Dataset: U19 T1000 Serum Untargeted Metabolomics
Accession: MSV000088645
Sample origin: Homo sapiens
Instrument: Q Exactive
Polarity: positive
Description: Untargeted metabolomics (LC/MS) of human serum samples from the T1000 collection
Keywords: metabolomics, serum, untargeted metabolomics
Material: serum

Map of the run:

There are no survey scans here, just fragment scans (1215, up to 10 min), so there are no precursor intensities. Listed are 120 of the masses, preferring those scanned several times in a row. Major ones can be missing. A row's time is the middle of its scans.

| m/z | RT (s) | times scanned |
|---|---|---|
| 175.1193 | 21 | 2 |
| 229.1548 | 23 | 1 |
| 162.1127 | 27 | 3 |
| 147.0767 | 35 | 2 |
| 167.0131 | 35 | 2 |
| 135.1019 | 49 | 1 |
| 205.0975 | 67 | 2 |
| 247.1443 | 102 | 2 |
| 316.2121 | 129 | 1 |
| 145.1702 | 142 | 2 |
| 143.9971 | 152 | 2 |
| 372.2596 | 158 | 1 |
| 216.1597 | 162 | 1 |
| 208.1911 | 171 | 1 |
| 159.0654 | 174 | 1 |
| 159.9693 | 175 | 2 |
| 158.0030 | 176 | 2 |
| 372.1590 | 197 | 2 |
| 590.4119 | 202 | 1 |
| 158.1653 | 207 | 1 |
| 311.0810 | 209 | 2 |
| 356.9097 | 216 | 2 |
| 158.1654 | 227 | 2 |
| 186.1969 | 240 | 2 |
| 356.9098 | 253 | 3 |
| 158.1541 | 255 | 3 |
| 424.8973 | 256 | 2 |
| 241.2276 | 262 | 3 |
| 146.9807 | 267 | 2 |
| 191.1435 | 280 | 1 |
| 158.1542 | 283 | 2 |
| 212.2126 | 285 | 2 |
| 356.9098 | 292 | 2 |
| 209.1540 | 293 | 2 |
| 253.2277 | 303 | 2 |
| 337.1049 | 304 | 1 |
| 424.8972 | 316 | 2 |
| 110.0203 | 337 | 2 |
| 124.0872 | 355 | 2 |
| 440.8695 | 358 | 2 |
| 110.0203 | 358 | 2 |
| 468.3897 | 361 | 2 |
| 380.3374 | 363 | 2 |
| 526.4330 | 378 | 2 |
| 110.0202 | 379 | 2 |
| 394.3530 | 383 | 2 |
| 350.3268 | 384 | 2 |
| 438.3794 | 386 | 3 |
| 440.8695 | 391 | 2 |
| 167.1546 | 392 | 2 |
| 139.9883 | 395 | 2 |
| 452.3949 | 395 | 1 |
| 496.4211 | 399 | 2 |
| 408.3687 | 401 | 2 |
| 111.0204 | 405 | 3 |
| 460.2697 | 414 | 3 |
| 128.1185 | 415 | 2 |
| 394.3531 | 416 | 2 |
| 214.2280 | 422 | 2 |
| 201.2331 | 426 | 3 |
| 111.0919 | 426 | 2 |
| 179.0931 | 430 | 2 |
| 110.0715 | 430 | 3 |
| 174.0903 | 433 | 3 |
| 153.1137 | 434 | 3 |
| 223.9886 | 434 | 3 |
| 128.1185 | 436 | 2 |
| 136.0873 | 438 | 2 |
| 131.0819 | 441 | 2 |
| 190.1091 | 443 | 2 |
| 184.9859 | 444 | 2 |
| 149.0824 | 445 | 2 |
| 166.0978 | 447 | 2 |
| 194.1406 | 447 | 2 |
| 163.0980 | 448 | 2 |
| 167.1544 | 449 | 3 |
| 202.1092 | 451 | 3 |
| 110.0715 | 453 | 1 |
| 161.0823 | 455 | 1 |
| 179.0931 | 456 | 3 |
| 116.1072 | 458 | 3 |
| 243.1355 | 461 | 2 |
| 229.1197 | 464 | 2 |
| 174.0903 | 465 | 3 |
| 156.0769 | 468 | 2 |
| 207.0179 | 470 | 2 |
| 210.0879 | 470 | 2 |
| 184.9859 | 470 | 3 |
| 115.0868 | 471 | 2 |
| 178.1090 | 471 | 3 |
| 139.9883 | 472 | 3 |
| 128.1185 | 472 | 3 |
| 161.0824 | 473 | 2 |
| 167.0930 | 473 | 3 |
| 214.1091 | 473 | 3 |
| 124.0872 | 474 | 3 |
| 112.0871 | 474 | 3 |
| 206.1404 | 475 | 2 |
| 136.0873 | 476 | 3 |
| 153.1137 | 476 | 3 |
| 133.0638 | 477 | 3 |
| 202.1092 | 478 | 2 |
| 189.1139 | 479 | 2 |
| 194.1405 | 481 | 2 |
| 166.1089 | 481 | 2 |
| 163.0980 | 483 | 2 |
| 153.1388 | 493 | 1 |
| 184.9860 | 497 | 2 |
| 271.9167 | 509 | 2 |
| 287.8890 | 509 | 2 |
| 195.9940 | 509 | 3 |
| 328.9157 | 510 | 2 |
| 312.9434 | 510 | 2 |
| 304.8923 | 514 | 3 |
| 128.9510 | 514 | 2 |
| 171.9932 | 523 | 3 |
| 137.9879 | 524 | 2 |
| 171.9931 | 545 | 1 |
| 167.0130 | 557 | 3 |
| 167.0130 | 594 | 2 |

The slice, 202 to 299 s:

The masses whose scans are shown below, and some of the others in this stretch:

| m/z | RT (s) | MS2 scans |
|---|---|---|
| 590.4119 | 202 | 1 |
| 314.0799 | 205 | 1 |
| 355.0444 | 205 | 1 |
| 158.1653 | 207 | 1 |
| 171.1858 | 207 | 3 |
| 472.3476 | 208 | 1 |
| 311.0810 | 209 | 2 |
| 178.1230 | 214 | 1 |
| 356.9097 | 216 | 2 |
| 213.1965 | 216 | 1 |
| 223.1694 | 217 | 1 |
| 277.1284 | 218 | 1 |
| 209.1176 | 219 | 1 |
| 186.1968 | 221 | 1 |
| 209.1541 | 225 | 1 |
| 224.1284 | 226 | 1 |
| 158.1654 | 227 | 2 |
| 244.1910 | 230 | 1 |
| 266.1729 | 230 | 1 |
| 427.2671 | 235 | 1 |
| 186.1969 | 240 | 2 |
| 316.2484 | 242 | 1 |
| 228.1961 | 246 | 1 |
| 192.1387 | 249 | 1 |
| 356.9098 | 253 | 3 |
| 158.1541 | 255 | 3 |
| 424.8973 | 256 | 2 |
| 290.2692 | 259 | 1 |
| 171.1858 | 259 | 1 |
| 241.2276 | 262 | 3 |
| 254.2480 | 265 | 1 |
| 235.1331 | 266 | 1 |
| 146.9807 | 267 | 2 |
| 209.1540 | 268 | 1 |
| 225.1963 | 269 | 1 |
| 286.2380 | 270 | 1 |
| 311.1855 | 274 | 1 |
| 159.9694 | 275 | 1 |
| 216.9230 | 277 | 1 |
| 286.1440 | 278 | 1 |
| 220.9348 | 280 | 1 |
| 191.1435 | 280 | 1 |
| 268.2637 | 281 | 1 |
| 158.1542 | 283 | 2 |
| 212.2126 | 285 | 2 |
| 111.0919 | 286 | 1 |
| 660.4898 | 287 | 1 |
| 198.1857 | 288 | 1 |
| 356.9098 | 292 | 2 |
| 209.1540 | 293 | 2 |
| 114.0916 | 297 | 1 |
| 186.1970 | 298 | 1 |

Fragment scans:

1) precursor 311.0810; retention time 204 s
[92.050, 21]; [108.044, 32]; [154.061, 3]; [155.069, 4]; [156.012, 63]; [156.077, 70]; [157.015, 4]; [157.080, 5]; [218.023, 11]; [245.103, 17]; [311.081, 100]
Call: C12H14N4O4S, seen as [M+H]+. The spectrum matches Sulfadimethoxine, COc1cc(NS(=O)(=O)c2ccc(N)cc2)nc(OC)n1 (MSI level 2). Alternative with the same formula: Sulfadoxine (COc1ncnc(NS(=O)(=O)c2ccc(N)cc2)c1OC). Class: Benzenoids / Benzene and substituted derivatives.
Peak assignments:
311.081 C12H15N4O4S+ precursor
245.103 C12H13N4O2+ loss of H2O2S
218.023 C6H8N3O4S+ loss of C6H7N
156.077 C6H10N3O2+
156.012 C6H6NO2S+
154.061 C6H8N3O2+
108.044 C6H6NO+
92.050 C6H6N+

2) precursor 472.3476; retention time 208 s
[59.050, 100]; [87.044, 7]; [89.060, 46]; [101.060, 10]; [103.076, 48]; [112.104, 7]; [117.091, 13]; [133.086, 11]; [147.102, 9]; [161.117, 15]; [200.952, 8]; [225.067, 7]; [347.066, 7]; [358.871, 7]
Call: Likely formula C22H46O9 ([M+NH4]+, ion C22H50NO9+). Likely class: Organooxygen compounds.
Peak assignments:
161.117 C8H17O3+
147.102 C7H15O3+
133.086 C6H13O3+
117.091 C6H13O2+
103.076 C5H11O2+
101.060 C5H9O2+
89.060 C4H9O2+
87.044 C4H7O2+
59.050 C3H7O+

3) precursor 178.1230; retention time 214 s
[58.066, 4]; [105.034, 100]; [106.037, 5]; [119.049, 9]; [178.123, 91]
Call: Ion formula C11H16NO+; adduct and structure open.
Peak assignments:
178.123 C11H16NO+ precursor
119.049 C8H7O+ loss of C3H9N
105.034 C7H5O+ loss of C4H11N
58.066 C3H8N+

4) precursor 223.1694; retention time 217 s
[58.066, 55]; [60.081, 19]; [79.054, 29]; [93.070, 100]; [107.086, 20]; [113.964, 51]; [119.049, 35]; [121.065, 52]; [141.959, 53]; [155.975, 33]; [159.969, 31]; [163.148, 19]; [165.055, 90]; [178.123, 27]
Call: Best ion formula, uncertain: C14H23O2+. Some main peaks are unassigned, so the spectrum may be mixed.

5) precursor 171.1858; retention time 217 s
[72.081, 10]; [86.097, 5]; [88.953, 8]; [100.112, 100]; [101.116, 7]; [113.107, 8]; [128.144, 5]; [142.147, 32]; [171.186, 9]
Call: Likely formula C10H22N2 ([M+H]+, ion C10H23N2+).
Peak assignments:
171.186 C10H23N2+ precursor
128.144 C8H18N+ loss of C2H5N
113.107 C6H13N2+ loss of C4H10
100.112 C6H14N+ loss of C4H9N
86.097 C5H12N+ loss of C5H11N
72.081 C4H10N+ loss of C6H13N
Ranked candidates for C10H22N2 [M+H]+:
N,N,N',N'-tetraethylethene-1,2-diamine, CCN(C=CN(CC)CC)CC 0.17
not listed 0.83

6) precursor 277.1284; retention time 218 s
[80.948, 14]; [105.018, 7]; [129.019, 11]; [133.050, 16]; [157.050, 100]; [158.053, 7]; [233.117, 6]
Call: Triethyl citrate, C12H20O7, [M+H]+, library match (level 2). SMILES CCOC(=O)CC(O)(CC(=O)OCC)C(=O)OCC. Belongs to Organic acids and derivatives / Carboxylic acids and derivatives.
Peak assignments:
157.050 C7H9O4+
133.050 C5H9O4+
129.019 C5H5O4+
105.018 C3H5O4+

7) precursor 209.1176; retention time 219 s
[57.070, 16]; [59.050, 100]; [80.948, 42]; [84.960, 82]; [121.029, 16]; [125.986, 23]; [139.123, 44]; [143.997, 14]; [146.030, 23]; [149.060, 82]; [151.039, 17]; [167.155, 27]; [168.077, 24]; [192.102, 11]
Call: Likely formula C12H16O3 ([M+H]+, ion C12H17O3+). Some main peaks are unassigned, so the spectrum may be mixed.

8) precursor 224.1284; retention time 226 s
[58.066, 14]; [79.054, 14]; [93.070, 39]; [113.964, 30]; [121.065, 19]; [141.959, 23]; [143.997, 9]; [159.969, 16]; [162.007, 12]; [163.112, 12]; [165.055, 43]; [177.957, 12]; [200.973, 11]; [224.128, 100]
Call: Ion formula C12H18NO3+; adduct and structure open.
Peak assignments:
224.128 C12H18NO3+ precursor
165.055 C9H9O3+ loss of C3H9N
163.112 C11H15O+ loss of CH3NO2
121.065 C8H9O+
93.070 C7H9+
79.054 C6H7+
58.066 C3H8N+

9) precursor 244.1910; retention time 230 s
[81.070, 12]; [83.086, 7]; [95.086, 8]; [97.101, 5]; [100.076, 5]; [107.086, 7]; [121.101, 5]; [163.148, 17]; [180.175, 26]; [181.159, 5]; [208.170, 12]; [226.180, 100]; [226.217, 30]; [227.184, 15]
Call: Likely formula C13H25NO3 ([M+H]+, ion C13H26NO3+). Likely class: Fatty Acyls.
Peak assignments:
226.180 C13H24NO2+ loss of H2O
208.170 C13H22NO+ loss of 2 H2O
181.159 C12H21O+ loss of CH5NO2
180.175 C12H22N+ loss of CH2O2 + H2O
163.148 C12H19+
121.101 C9H13+
107.086 C8H11+
100.076 C5H10NO+
97.101 C7H13+
95.086 C7H11+
83.086 C6H11+
81.070 C6H9+
Ranked candidates for C13H25NO3 [M+H]+:
13-amino-13-oxotridecanoic acid, NC(=O)CCCCCCCCCCCC(=O)O (in silico) 0.21
not listed 0.79

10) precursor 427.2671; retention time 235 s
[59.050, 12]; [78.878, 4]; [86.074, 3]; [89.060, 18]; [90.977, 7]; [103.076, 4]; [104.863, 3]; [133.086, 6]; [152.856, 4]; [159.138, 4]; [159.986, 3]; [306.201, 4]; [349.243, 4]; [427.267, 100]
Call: Low-mass fragments fit 159.138 C9H19O2+, 133.086 C6H13O3+, 103.076 C5H11O2+, 89.060 C4H9O2+, 59.050 C3H7O+. Often a marker: 133.086 (polyethylene glycol unit), 89.060 (polyethylene glycol unit); isomers are possible.

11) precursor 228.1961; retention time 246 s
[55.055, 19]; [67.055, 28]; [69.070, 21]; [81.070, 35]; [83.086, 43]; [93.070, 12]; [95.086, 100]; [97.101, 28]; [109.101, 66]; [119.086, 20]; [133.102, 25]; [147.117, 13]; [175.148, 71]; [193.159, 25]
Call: Ion formula C13H26NO2+; adduct and structure open. Likely class: Fatty Acyls.
Peak assignments:
193.159 C13H21O+ loss of H2O + NH3
175.148 C13H19+ loss of 2 H2O + NH3
147.117 C11H15+
133.102 C10H13+
119.086 C9H11+
109.101 C8H13+
97.101 C7H13+
95.086 C7H11+
93.070 C7H9+
83.086 C6H11+
81.070 C6H9+
69.070 C5H9+
67.055 C5H7+
55.055 C4H7+

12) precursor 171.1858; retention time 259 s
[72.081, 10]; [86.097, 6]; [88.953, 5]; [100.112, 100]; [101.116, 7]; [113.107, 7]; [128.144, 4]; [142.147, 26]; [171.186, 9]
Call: Likely formula C10H22N2 ([M+H]+, ion C10H23N2+).
Peak assignments:
171.186 C10H23N2+ precursor
128.144 C8H18N+ loss of C2H5N
113.107 C6H13N2+ loss of C4H10
100.112 C6H14N+ loss of C4H9N
86.097 C5H12N+ loss of C5H11N
72.081 C4H10N+ loss of C6H13N
Ranked candidates for C10H22N2 [M+H]+:
N,N,N',N'-tetraethylethene-1,2-diamine, CCN(C=CN(CC)CC)CC 0.17
not listed 0.83

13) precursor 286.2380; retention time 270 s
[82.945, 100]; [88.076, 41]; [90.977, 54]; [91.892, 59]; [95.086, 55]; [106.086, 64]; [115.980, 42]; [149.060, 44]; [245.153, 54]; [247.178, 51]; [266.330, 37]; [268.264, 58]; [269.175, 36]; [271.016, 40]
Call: Likely formula C16H31NO3 ([M+H]+, ion C16H32NO3+). Some main peaks are unassigned, so the spectrum may be mixed.

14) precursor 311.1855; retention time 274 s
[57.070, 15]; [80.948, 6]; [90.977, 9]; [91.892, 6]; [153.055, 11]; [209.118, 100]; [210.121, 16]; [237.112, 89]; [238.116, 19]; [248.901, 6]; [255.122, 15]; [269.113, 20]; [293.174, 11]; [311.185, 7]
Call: Likely formula C17H26O5 ([M+H]+, ion C17H27O5+).
Peak assignments:
311.185 C17H27O5+ precursor
255.122 C13H19O5+ loss of C4H8
237.112 C13H17O4+ loss of C4H10O
209.118 C12H17O3+
153.055 C8H9O3+
57.070 C4H9+

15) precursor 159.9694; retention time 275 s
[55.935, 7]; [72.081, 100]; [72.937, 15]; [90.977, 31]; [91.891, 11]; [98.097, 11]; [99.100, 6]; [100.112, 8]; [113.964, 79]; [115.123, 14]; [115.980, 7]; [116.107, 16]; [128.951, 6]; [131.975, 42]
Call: Likely inorganic or metal-containing ion.

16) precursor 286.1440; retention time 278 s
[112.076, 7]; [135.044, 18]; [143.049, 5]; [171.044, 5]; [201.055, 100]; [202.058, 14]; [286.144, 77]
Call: Neutral formula C17H19NO3 ([M+H]+); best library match Piperine, SMILES O=C(C=CC=Cc1ccc2c(c1)OCO2)N1CCCCC1. Compound class: Alkaloids and derivatives.
Peak assignments:
286.144 C17H20NO3+ precursor
201.055 C12H9O3+ (piece *C(=O)C=CC=Cc1ccc2c(c1)OCO2)
171.044 C11H7O2+
143.049 C10H7O+
135.044 C8H7O2+
112.076 C6H10NO+ (piece *C(=O)N1CCCCC1)

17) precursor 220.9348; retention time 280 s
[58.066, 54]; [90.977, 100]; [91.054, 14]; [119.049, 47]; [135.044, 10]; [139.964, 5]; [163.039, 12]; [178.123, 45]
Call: Unassigned.

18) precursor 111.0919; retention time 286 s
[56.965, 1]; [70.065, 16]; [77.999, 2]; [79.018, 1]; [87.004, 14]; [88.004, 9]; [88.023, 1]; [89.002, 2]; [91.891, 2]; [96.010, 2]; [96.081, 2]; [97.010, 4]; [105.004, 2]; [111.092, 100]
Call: Ion formula C6H11N2+; adduct and structure open. This scan alone may not settle the call.

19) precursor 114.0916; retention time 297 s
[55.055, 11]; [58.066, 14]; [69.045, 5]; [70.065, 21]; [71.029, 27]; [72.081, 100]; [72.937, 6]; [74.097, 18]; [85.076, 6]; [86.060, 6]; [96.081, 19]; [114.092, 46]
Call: Ion formula C6H12NO+; adduct and structure open.
Peak assignments:
114.092 C6H12NO+ precursor
96.081 C6H10N+ loss of H2O
86.060 C4H8NO+ loss of C2H4
72.081 C4H10N+ loss of C2H2O
70.065 C4H8N+ loss of C2H4O
58.066 C3H8N+ loss of C3H4O
55.055 C4H7+ loss of C2H5NO

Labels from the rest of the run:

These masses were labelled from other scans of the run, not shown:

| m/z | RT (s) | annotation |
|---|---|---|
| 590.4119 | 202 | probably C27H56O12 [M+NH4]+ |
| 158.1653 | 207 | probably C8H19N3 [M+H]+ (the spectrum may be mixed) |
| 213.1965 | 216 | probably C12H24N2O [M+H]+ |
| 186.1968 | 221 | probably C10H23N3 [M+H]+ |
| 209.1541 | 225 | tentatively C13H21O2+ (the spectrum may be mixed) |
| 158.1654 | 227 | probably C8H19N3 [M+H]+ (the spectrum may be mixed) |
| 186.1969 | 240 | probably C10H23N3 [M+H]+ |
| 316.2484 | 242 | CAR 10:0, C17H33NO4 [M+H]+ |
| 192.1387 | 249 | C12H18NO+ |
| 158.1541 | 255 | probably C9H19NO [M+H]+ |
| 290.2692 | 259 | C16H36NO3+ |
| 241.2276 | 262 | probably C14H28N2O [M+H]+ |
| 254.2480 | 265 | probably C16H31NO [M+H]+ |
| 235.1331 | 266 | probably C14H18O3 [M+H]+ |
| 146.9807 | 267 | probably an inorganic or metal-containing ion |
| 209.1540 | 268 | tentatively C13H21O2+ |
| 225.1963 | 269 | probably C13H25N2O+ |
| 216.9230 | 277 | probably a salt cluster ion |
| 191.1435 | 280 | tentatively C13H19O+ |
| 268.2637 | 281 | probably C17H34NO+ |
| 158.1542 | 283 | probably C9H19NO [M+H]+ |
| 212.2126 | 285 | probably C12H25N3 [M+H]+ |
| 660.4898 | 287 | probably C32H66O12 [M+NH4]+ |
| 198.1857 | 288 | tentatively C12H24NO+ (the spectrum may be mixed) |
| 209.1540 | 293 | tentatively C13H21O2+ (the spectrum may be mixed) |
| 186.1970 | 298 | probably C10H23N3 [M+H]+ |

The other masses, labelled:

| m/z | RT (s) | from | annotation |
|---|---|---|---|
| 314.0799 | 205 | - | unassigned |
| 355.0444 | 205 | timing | probably [M+2Na-H]+ of the molecule that gives 311.0810 (putatively Sulfadimethoxine or an isomer), often an added standard |
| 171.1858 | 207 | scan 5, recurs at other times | probably C10H22N2 [M+H]+ (perhaps background, or a peak's tail) |
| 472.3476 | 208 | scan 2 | probably C22H46O9 [M+NH4]+ |
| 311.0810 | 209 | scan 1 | putatively Sulfadimethoxine or an isomer, C12H14N4O4S [M+H]+, often an added standard |
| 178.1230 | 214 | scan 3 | C11H16NO+ |
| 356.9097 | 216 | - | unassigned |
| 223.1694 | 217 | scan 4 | tentatively C14H23O2+ (the spectrum may be mixed) |
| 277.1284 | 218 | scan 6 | putatively Triethyl citrate, C12H20O7 [M+H]+, usually a lab contaminant |
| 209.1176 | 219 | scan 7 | probably C12H16O3 [M+H]+ (the spectrum may be mixed) |
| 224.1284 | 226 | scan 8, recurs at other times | C12H18NO3+ (perhaps background, or a peak's tail) |
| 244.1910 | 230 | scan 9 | probably C13H25NO3 [M+H]+ |
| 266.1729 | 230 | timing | probably [M+Na]+ of the molecule that gives 244.1910 (C13H25NO3) |
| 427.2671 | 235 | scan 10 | unassigned |
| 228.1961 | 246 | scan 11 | C13H26NO2+ |
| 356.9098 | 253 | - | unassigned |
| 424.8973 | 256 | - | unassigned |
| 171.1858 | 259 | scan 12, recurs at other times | probably C10H22N2 [M+H]+ (perhaps background, or a peak's tail) |
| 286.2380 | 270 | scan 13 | probably C16H31NO3 [M+H]+ (the spectrum may be mixed) |
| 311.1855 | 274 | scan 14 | probably C17H26O5 [M+H]+ |
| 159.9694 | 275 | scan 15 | probably an inorganic or metal-containing ion |
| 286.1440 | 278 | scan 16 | putatively Piperine, C17H19NO3 [M+H]+ |
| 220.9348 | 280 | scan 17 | unassigned |
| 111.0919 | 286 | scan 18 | probably C6H11N2+ |
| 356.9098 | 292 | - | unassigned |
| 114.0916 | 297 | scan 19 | C6H12NO+ |

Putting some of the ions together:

- At 209 s, 2 masses probably come from one molecule, putatively Sulfadimethoxine or an isomer (C12H14N4O4S), often an added standard: 311.0810 [M+H]+ and 355.0444 [M+2Na-H]+.
- At 230 s, 2 masses probably come from one molecule, C13H25NO3: 244.1910 [M+H]+ and 266.1729 [M+Na]+.